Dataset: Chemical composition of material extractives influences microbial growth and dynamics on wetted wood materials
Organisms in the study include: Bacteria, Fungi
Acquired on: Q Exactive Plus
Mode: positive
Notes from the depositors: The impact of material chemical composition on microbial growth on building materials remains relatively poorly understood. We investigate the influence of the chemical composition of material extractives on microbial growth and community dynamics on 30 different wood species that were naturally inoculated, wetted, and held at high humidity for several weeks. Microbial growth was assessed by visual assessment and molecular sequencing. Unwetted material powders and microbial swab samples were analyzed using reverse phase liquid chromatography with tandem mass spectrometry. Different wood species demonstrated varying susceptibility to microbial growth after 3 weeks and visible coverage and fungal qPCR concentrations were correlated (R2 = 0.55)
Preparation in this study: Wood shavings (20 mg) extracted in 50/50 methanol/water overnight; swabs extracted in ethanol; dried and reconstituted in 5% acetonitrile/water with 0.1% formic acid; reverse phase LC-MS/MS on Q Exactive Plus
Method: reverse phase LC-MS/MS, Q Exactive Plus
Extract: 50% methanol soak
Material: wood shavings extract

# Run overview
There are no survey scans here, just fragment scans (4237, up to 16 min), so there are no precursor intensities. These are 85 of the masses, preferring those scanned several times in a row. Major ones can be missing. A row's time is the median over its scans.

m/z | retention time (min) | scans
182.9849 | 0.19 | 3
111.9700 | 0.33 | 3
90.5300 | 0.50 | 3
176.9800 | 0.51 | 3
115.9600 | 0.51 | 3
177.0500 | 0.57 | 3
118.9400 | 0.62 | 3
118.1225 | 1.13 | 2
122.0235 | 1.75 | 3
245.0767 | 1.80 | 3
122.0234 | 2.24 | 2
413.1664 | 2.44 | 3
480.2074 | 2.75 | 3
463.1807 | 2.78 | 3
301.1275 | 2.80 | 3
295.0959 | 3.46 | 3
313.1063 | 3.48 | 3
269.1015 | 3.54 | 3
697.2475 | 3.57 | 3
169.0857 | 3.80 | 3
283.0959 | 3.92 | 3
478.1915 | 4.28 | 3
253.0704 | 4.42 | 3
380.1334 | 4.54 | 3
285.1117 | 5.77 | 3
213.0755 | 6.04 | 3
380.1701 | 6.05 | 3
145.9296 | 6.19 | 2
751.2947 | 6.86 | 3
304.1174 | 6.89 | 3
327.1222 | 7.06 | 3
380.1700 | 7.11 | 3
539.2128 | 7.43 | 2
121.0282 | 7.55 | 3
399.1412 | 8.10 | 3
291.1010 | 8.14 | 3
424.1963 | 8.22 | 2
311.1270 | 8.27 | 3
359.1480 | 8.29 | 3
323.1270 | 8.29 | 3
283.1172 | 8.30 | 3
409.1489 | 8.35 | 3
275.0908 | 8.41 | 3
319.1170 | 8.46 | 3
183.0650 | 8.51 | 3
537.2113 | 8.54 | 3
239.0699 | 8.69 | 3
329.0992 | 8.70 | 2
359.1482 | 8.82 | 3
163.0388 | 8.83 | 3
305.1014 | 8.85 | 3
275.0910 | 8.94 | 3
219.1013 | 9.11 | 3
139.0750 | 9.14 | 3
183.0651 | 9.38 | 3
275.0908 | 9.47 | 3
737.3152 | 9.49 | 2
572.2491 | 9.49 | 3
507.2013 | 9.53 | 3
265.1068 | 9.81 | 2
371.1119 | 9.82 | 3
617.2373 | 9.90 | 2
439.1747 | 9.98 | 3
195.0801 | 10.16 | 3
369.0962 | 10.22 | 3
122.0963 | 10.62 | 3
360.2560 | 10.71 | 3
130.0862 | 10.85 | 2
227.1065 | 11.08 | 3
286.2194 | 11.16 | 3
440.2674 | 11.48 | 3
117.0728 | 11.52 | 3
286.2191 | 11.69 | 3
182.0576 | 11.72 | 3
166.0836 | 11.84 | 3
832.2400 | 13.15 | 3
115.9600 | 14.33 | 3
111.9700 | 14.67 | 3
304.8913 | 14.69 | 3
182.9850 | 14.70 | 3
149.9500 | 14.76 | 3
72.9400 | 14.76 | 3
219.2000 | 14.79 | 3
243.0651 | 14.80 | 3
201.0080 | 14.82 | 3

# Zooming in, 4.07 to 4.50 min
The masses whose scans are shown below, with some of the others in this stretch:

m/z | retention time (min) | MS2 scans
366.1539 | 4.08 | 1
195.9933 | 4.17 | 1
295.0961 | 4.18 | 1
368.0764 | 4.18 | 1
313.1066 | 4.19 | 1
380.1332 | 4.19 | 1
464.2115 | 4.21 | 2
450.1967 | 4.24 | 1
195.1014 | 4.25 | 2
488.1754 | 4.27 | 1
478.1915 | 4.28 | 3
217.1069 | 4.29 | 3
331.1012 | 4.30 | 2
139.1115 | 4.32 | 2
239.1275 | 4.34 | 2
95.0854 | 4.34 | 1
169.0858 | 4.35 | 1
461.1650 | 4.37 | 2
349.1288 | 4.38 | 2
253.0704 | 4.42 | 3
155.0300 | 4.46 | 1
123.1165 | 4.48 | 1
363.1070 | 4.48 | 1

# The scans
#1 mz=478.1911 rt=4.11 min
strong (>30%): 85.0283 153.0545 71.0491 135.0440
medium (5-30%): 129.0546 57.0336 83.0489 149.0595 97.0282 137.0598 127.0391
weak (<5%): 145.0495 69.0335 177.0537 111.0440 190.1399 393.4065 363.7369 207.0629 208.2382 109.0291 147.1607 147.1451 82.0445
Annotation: Ion C20H32NO12+, likely [M+NH4]+ of C20H28O12; structure open.
Peak assignments: 57.0336 C3H5O+; 71.0491 C4H7O+; 83.0489 C5H7O+; 85.0283 C4H5O2+; 97.0282 C5H5O2+; 127.0391 C6H7O3+; 129.0546 C6H9O3+; 135.0440 C8H7O2+; 137.0598 C8H9O2+; 145.0495 C6H9O4+; 149.0595 C9H9O2+; 153.0545 C8H9O3+

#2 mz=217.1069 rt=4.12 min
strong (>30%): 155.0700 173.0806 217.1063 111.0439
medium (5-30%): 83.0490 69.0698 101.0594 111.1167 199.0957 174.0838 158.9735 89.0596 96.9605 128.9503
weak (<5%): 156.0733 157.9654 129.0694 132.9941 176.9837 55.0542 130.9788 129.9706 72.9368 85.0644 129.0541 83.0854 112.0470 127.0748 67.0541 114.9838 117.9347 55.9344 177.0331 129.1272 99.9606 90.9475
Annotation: The ion is C10H17O5+.
Peak assignments: 55.0542 C4H7+ loss of C6H10O5; 69.0698 C5H9+ loss of C5H8O5; 83.0490 C5H7O+ loss of C5H10O4; 89.0596 C4H9O2+ loss of C6H8O3; 101.0594 C5H9O2+ loss of C5H8O3; 111.0439 C6H7O2+ loss of C4H10O3; 111.1167 C8H15+ loss of C2H2O5; 155.0700 C8H11O3+ loss of C2H6O2; 173.0806 C8H13O4+ loss of C2H4O; 199.0957 C10H15O4+ loss of H2O; 217.1063 C10H17O5+ precursor

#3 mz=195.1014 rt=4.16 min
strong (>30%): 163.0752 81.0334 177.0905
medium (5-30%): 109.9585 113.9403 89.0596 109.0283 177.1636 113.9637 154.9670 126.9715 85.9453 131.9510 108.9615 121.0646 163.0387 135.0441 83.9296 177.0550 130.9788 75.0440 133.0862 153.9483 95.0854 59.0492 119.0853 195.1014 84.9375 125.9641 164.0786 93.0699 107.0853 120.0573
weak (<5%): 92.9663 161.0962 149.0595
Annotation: Ion C11H15O3+, likely [M+H]+ of C11H14O3; structure open.
Peak assignments: 59.0492 C3H7O+ loss of C8H8O2; 75.0440 C3H7O2+ loss of C8H8O; 81.0334 C5H5O+ loss of C6H10O2; 93.0699 C7H9+ loss of C4H6O3; 95.0854 C7H11+ loss of C4H4O3; 107.0853 C8H11+ loss of C3H4O3; 109.0283 C6H5O2+ loss of C5H10O; 119.0853 C9H11+ loss of C2H4O3; 121.0646 C8H9O+ loss of C3H6O2; 135.0441 C8H7O2+ loss of C3H8O; 149.0595 C9H9O2+ loss of C2H6O; 163.0752 C10H11O2+ loss of CH4O; 177.0905 C11H13O2+ loss of H2O; 195.1014 C11H15O3+ precursor

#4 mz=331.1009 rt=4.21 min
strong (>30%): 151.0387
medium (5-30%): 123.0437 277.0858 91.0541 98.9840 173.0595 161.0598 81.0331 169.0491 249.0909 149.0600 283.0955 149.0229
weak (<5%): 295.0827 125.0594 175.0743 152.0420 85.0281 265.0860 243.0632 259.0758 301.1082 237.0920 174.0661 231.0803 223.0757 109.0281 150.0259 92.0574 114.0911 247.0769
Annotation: Tentative composition C14H19O9+.
Peak assignments: 81.0331 C5H5O+; 91.0541 C7H7+; 123.0437 C7H7O2+; 125.0594 C7H9O2+; 149.0229 C8H5O3+ loss of C6H14O6; 149.0600 C9H9O2+ loss of C5H10O7; 151.0387 C8H7O3+ loss of C6H12O6; 161.0598 C10H9O2+ loss of C4H10O7; 169.0491 C8H9O4+ loss of C6H10O5; 173.0595 C11H9O2+; 295.0827 C14H15O7+ loss of 2 H2O

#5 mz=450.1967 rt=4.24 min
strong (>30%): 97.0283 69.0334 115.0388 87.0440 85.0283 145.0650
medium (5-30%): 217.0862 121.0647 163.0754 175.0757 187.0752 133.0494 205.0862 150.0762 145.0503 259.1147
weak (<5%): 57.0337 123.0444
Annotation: Likely osmanthuside H, OCC1(O)COC(OCC2OC(OCCc3ccc(O)cc3)C(O)C(O)C2O)C1O or a close isomer (C19H28O11, [M+NH4]+). Class: Phenols.
Peak assignments: 57.0337 C3H5O+; 69.0334 C4H5O+; 85.0283 C4H5O2+; 87.0440 C4H7O2+; 97.0283 C5H5O2+; 115.0388 C5H7O3+; 121.0647 C8H9O+; 123.0444 C7H7O2+; 133.0494 C5H9O4+; 145.0503 C6H9O4+; 145.0650 C10H9O+; 150.0762 C5H12NO4+; 163.0754 C10H11O2+; 175.0757 C11H11O2+; 187.0752 C12H11O2+; 205.0862 C12H13O3+; 217.0862 C13H13O3+

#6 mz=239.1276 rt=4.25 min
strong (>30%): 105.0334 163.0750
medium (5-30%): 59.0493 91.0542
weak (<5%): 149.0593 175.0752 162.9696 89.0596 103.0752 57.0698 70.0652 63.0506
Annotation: Ion C13H19O4+, likely [M+H]+ of C13H18O4; structure open.
Peak assignments: 59.0493 C3H7O+ loss of C10H12O3; 91.0542 C7H7+ loss of C6H12O4; 105.0334 C7H5O+ loss of C6H14O3; 149.0593 C9H9O2+ loss of C4H10O2; 163.0750 C10H11O2+ loss of C3H8O2
Chance of each structure for C13H18O4 [M+H]+: 2-[2-(2-methoxyethoxy)ethoxy]-1-phenylethanone, COCCOCCOCC(=O)c1ccccc1 0.14; 1-(2-hydroxypropoxy)propan-2-yl benzoate, CC(O)COCC(C)OC(=O)c1ccccc1 0.09; none of these 0.77

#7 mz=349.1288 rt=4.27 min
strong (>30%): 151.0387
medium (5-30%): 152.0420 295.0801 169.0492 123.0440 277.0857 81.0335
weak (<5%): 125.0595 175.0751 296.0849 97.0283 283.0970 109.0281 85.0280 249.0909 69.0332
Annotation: Tentative composition C18H21O7+.
Peak assignments: 81.0335 C5H5O+; 123.0440 C7H7O2+; 125.0595 C7H9O2+; 151.0387 C8H7O3+ loss of C10H14O4; 169.0492 C8H9O4+ loss of C10H12O3; 175.0751 C11H11O2+ loss of C7H10O5; 277.0857 C18H13O3+; 295.0801 C14H15O7+ loss of C4H6

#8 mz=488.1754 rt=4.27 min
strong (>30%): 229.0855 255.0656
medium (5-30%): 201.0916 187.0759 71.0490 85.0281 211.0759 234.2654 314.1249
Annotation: Tentative composition C21H30NO12+.
Peak assignments: 71.0490 C4H7O+; 85.0281 C4H5O2+; 187.0759 C12H11O2+; 201.0916 C13H13O2+; 211.0759 C14H11O2+; 229.0855 C14H13O3+; 255.0656 C15H11O4+; 314.1249 C14H20NO7+ loss of C7H10O5

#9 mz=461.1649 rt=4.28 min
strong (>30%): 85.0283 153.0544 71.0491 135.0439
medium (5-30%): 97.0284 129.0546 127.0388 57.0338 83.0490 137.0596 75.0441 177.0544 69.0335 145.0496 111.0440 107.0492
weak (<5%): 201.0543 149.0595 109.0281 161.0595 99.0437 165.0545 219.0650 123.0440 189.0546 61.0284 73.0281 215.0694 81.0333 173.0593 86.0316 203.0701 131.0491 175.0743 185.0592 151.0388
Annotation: Elutes with scan 1, and the two masses fit one molecule, C20H28O12, as [M+NH4]+ there and [M+H]+ here. So this ion is probably C20H29O12+.
Peak assignments: 57.0338 C3H5O+; 61.0284 C2H5O2+; 69.0335 C4H5O+; 71.0491 C4H7O+; 73.0281 C3H5O2+; 75.0441 C3H7O2+; 81.0333 C5H5O+; 83.0490 C5H7O+; 85.0283 C4H5O2+; 97.0284 C5H5O2+; 99.0437 C5H7O2+; 107.0492 C7H7O+; 109.0281 C6H5O2+; 111.0440 C6H7O2+; 123.0440 C7H7O2+; 127.0388 C6H7O3+; 129.0546 C6H9O3+; 131.0491 C9H7O+; 135.0439 C8H7O2+; 137.0596 C8H9O2+; 149.0595 C9H9O2+; 151.0388 C8H7O3+; 153.0544 C8H9O3+; 161.0595 C10H9O2+; 165.0545 C9H9O3+; 173.0593 C11H9O2+; 175.0743 C11H11O2+; 177.0544 C10H9O3+; 185.0592 C12H9O2+; 189.0546 C11H9O3+; 201.0543 C12H9O3+; 203.0701 C12H11O3+

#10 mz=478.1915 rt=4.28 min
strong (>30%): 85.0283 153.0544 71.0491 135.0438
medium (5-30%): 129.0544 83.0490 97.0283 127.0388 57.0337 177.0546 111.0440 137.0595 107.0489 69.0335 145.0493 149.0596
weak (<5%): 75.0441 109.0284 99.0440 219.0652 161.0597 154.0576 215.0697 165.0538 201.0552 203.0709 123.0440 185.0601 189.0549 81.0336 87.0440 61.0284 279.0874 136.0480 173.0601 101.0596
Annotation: Ion C20H32NO12+, likely [M+NH4]+ of C20H28O12; structure open.
Peak assignments: 57.0337 C3H5O+; 69.0335 C4H5O+; 71.0491 C4H7O+; 75.0441 C3H7O2+; 83.0490 C5H7O+; 85.0283 C4H5O2+; 97.0283 C5H5O2+; 107.0489 C7H7O+; 111.0440 C6H7O2+; 127.0388 C6H7O3+; 129.0544 C6H9O3+; 135.0438 C8H7O2+; 137.0595 C8H9O2+; 145.0493 C6H9O4+; 149.0596 C9H9O2+; 153.0544 C8H9O3+; 177.0546 C10H9O3+

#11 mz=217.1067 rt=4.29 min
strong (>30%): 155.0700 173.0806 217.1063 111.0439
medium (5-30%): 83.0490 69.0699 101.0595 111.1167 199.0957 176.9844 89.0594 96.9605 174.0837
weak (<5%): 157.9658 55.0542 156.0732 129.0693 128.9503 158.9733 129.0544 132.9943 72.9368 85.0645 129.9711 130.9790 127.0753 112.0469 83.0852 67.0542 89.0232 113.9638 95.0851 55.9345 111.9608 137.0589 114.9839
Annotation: The ion is C10H17O5+.
Peak assignments: 55.0542 C4H7+ loss of C6H10O5; 69.0699 C5H9+ loss of C5H8O5; 83.0490 C5H7O+ loss of C5H10O4; 89.0594 C4H9O2+ loss of C6H8O3; 101.0595 C5H9O2+ loss of C5H8O3; 111.0439 C6H7O2+ loss of C4H10O3; 111.1167 C8H15+ loss of C2H2O5; 155.0700 C8H11O3+ loss of C2H6O2; 173.0806 C8H13O4+ loss of C2H4O; 199.0957 C10H15O4+ loss of H2O; 217.1063 C10H17O5+ precursor

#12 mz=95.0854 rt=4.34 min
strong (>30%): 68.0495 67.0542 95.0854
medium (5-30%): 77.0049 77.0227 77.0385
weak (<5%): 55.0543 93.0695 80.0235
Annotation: The ion is C7H11+.

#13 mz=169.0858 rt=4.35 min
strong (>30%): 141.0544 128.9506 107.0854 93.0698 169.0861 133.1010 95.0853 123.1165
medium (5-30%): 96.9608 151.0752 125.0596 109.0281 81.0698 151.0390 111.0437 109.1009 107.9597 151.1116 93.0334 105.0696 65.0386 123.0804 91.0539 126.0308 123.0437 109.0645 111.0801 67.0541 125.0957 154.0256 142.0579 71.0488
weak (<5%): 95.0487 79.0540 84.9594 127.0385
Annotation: Ion C9H13O3+, likely [M+H]+ of C9H12O3; structure open.
Peak assignments: 65.0386 C5H5+ loss of C4H8O3; 67.0541 C5H7+ loss of C4H6O3; 71.0488 C4H7O+ loss of C5H6O2; 81.0698 C6H9+ loss of C3H4O3; 91.0539 C7H7+ loss of C2H6O3; 93.0334 C6H5O+ loss of C3H8O2; 93.0698 C7H9+ loss of C2H4O3; 95.0487 C6H7O+ loss of C3H6O2; 95.0853 C7H11+ loss of C2H2O3; 105.0696 C8H9+ loss of CH2O2 + H2O; 107.0854 C8H11+ loss of CH2O3; 109.0281 C6H5O2+ loss of C3H8O; 109.0645 C7H9O+ loss of C2H4O2; 111.0437 C6H7O2+ loss of C3H6O; 111.0801 C7H11O+ loss of C2H2O2; 123.0437 C7H7O2+ loss of C2H6O; 123.0804 C8H11O+ loss of CH2O2; 125.0596 C7H9O2+ loss of C2H4O; 125.0957 C8H13O+ loss of CO2; 141.0544 C7H9O3+ loss of C2H4; 151.0752 C9H11O2+ loss of H2O; 169.0861 C9H13O3+ precursor

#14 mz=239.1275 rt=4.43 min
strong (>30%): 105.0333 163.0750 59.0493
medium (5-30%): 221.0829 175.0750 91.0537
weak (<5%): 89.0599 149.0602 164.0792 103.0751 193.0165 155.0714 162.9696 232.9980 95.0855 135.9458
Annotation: Ion C13H19O4+, likely [M+H]+ of C13H18O4; structure open.
Peak assignments: 59.0493 C3H7O+ loss of C10H12O3; 89.0599 C4H9O2+ loss of C9H10O2; 91.0537 C7H7+ loss of C6H12O4; 105.0333 C7H5O+ loss of C6H14O3; 149.0602 C9H9O2+ loss of C4H10O2; 163.0750 C10H11O2+ loss of C3H8O2; 175.0750 C11H11O2+
Chance of each structure for C13H18O4 [M+H]+: 2-[2-(2-methoxyethoxy)ethoxy]-1-phenylethanone, COCCOCCOCC(=O)c1ccccc1 0.14; 1-(2-hydroxypropoxy)propan-2-yl benzoate, CC(O)COCC(C)OC(=O)c1ccccc1 0.09; none of these 0.77

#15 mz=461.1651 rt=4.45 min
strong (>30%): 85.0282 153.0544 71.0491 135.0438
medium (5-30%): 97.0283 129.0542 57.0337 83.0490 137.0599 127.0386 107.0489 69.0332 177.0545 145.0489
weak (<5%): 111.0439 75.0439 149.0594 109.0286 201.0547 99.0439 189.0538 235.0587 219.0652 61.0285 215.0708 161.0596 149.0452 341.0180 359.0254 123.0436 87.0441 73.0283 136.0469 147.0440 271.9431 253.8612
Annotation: This mass peaks at the same time as that of scan 1, and together they fit one molecule, C20H28O12, as [M+NH4]+ there and [M+H]+ here. That would make the ion C20H29O12+.
Peak assignments: 57.0337 C3H5O+; 61.0285 C2H5O2+; 69.0332 C4H5O+; 71.0491 C4H7O+; 73.0283 C3H5O2+; 75.0439 C3H7O2+; 83.0490 C5H7O+; 85.0282 C4H5O2+; 87.0441 C4H7O2+; 97.0283 C5H5O2+; 99.0439 C5H7O2+; 107.0489 C7H7O+; 109.0286 C6H5O2+; 111.0439 C6H7O2+; 123.0436 C7H7O2+; 127.0386 C6H7O3+; 129.0542 C6H9O3+; 135.0438 C8H7O2+; 137.0599 C8H9O2+; 147.0440 C9H7O2+; 149.0594 C9H9O2+; 153.0544 C8H9O3+; 161.0596 C10H9O2+; 177.0545 C10H9O3+; 189.0538 C11H9O3+; 201.0547 C12H9O3+

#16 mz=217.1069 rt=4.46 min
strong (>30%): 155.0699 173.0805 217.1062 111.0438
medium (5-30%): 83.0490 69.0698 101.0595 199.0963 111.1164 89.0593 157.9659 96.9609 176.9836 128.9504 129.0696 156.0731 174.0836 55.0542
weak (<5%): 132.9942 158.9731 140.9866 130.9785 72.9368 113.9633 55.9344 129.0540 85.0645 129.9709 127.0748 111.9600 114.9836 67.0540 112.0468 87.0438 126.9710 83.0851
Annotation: The ion is C10H17O5+.
Peak assignments: 55.0542 C4H7+ loss of C6H10O5; 69.0698 C5H9+ loss of C5H8O5; 83.0490 C5H7O+ loss of C5H10O4; 89.0593 C4H9O2+ loss of C6H8O3; 101.0595 C5H9O2+ loss of C5H8O3; 111.0438 C6H7O2+ loss of C4H10O3; 111.1164 C8H15+ loss of C2H2O5; 155.0699 C8H11O3+ loss of C2H6O2; 173.0805 C8H13O4+ loss of C2H4O; 199.0963 C10H15O4+ loss of H2O; 217.1062 C10H17O5+ precursor

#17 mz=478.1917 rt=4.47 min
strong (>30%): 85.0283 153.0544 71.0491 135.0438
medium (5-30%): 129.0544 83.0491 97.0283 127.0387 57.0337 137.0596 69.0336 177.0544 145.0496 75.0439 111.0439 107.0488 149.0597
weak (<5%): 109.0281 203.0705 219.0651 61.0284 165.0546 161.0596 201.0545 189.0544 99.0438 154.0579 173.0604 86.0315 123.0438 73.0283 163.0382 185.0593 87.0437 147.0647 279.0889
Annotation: Ion C20H32NO12+, likely [M+NH4]+ of C20H28O12; structure open.
Peak assignments: 57.0337 C3H5O+; 69.0336 C4H5O+; 71.0491 C4H7O+; 75.0439 C3H7O2+; 83.0491 C5H7O+; 85.0283 C4H5O2+; 97.0283 C5H5O2+; 107.0488 C7H7O+; 109.0281 C6H5O2+; 111.0439 C6H7O2+; 127.0387 C6H7O3+; 129.0544 C6H9O3+; 135.0438 C8H7O2+; 137.0596 C8H9O2+; 145.0496 C6H9O4+; 149.0597 C9H9O2+; 153.0544 C8H9O3+; 177.0544 C10H9O3+

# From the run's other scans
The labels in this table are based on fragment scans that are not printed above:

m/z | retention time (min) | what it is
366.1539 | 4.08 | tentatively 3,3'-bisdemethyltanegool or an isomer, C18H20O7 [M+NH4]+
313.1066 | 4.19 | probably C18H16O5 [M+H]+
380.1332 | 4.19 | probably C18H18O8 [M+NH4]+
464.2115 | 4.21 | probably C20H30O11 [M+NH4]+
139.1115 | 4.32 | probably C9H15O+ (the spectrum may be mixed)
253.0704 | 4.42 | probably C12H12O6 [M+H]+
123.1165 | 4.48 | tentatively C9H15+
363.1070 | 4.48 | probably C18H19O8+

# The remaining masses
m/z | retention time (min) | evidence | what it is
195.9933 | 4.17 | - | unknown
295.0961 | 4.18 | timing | probably [M+H-H2O]+ of the molecule that gives 313.1066 (C18H16O5)
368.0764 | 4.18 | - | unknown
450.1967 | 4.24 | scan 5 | likely osmanthuside H or an isomer, C19H28O11 [M+NH4]+
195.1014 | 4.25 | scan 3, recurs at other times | probably C11H14O3 [M+H]+ (perhaps background, or a peak's tail)
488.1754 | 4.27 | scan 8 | tentatively C21H30NO12+
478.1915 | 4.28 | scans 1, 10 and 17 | probably C20H28O12 [M+NH4]+
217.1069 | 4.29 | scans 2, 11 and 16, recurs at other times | C10H17O5+ (perhaps background, or a peak's tail)
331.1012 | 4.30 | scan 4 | tentatively C14H19O9+
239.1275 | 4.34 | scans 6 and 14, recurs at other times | probably C13H18O4 [M+H]+ (perhaps background, or a peak's tail)
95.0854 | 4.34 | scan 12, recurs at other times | probably C7H11+ (perhaps background, or a peak's tail)
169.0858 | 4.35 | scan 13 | probably C9H12O3 [M+H]+
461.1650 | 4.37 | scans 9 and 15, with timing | probably [M+H]+ of the molecule that gives 478.1915 (C20H28O12)
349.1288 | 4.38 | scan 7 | tentatively C18H21O7+
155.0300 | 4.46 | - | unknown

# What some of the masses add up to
- At 4.19 min, 2 masses probably come from one molecule, C18H16O5: 313.1066 [M+H]+ and 295.0961 [M+H-H2O]+.
- At 4.28 min, 2 masses probably come from one molecule, C20H28O12: 478.1915 [M+NH4]+ and 461.1650 [M+H]+.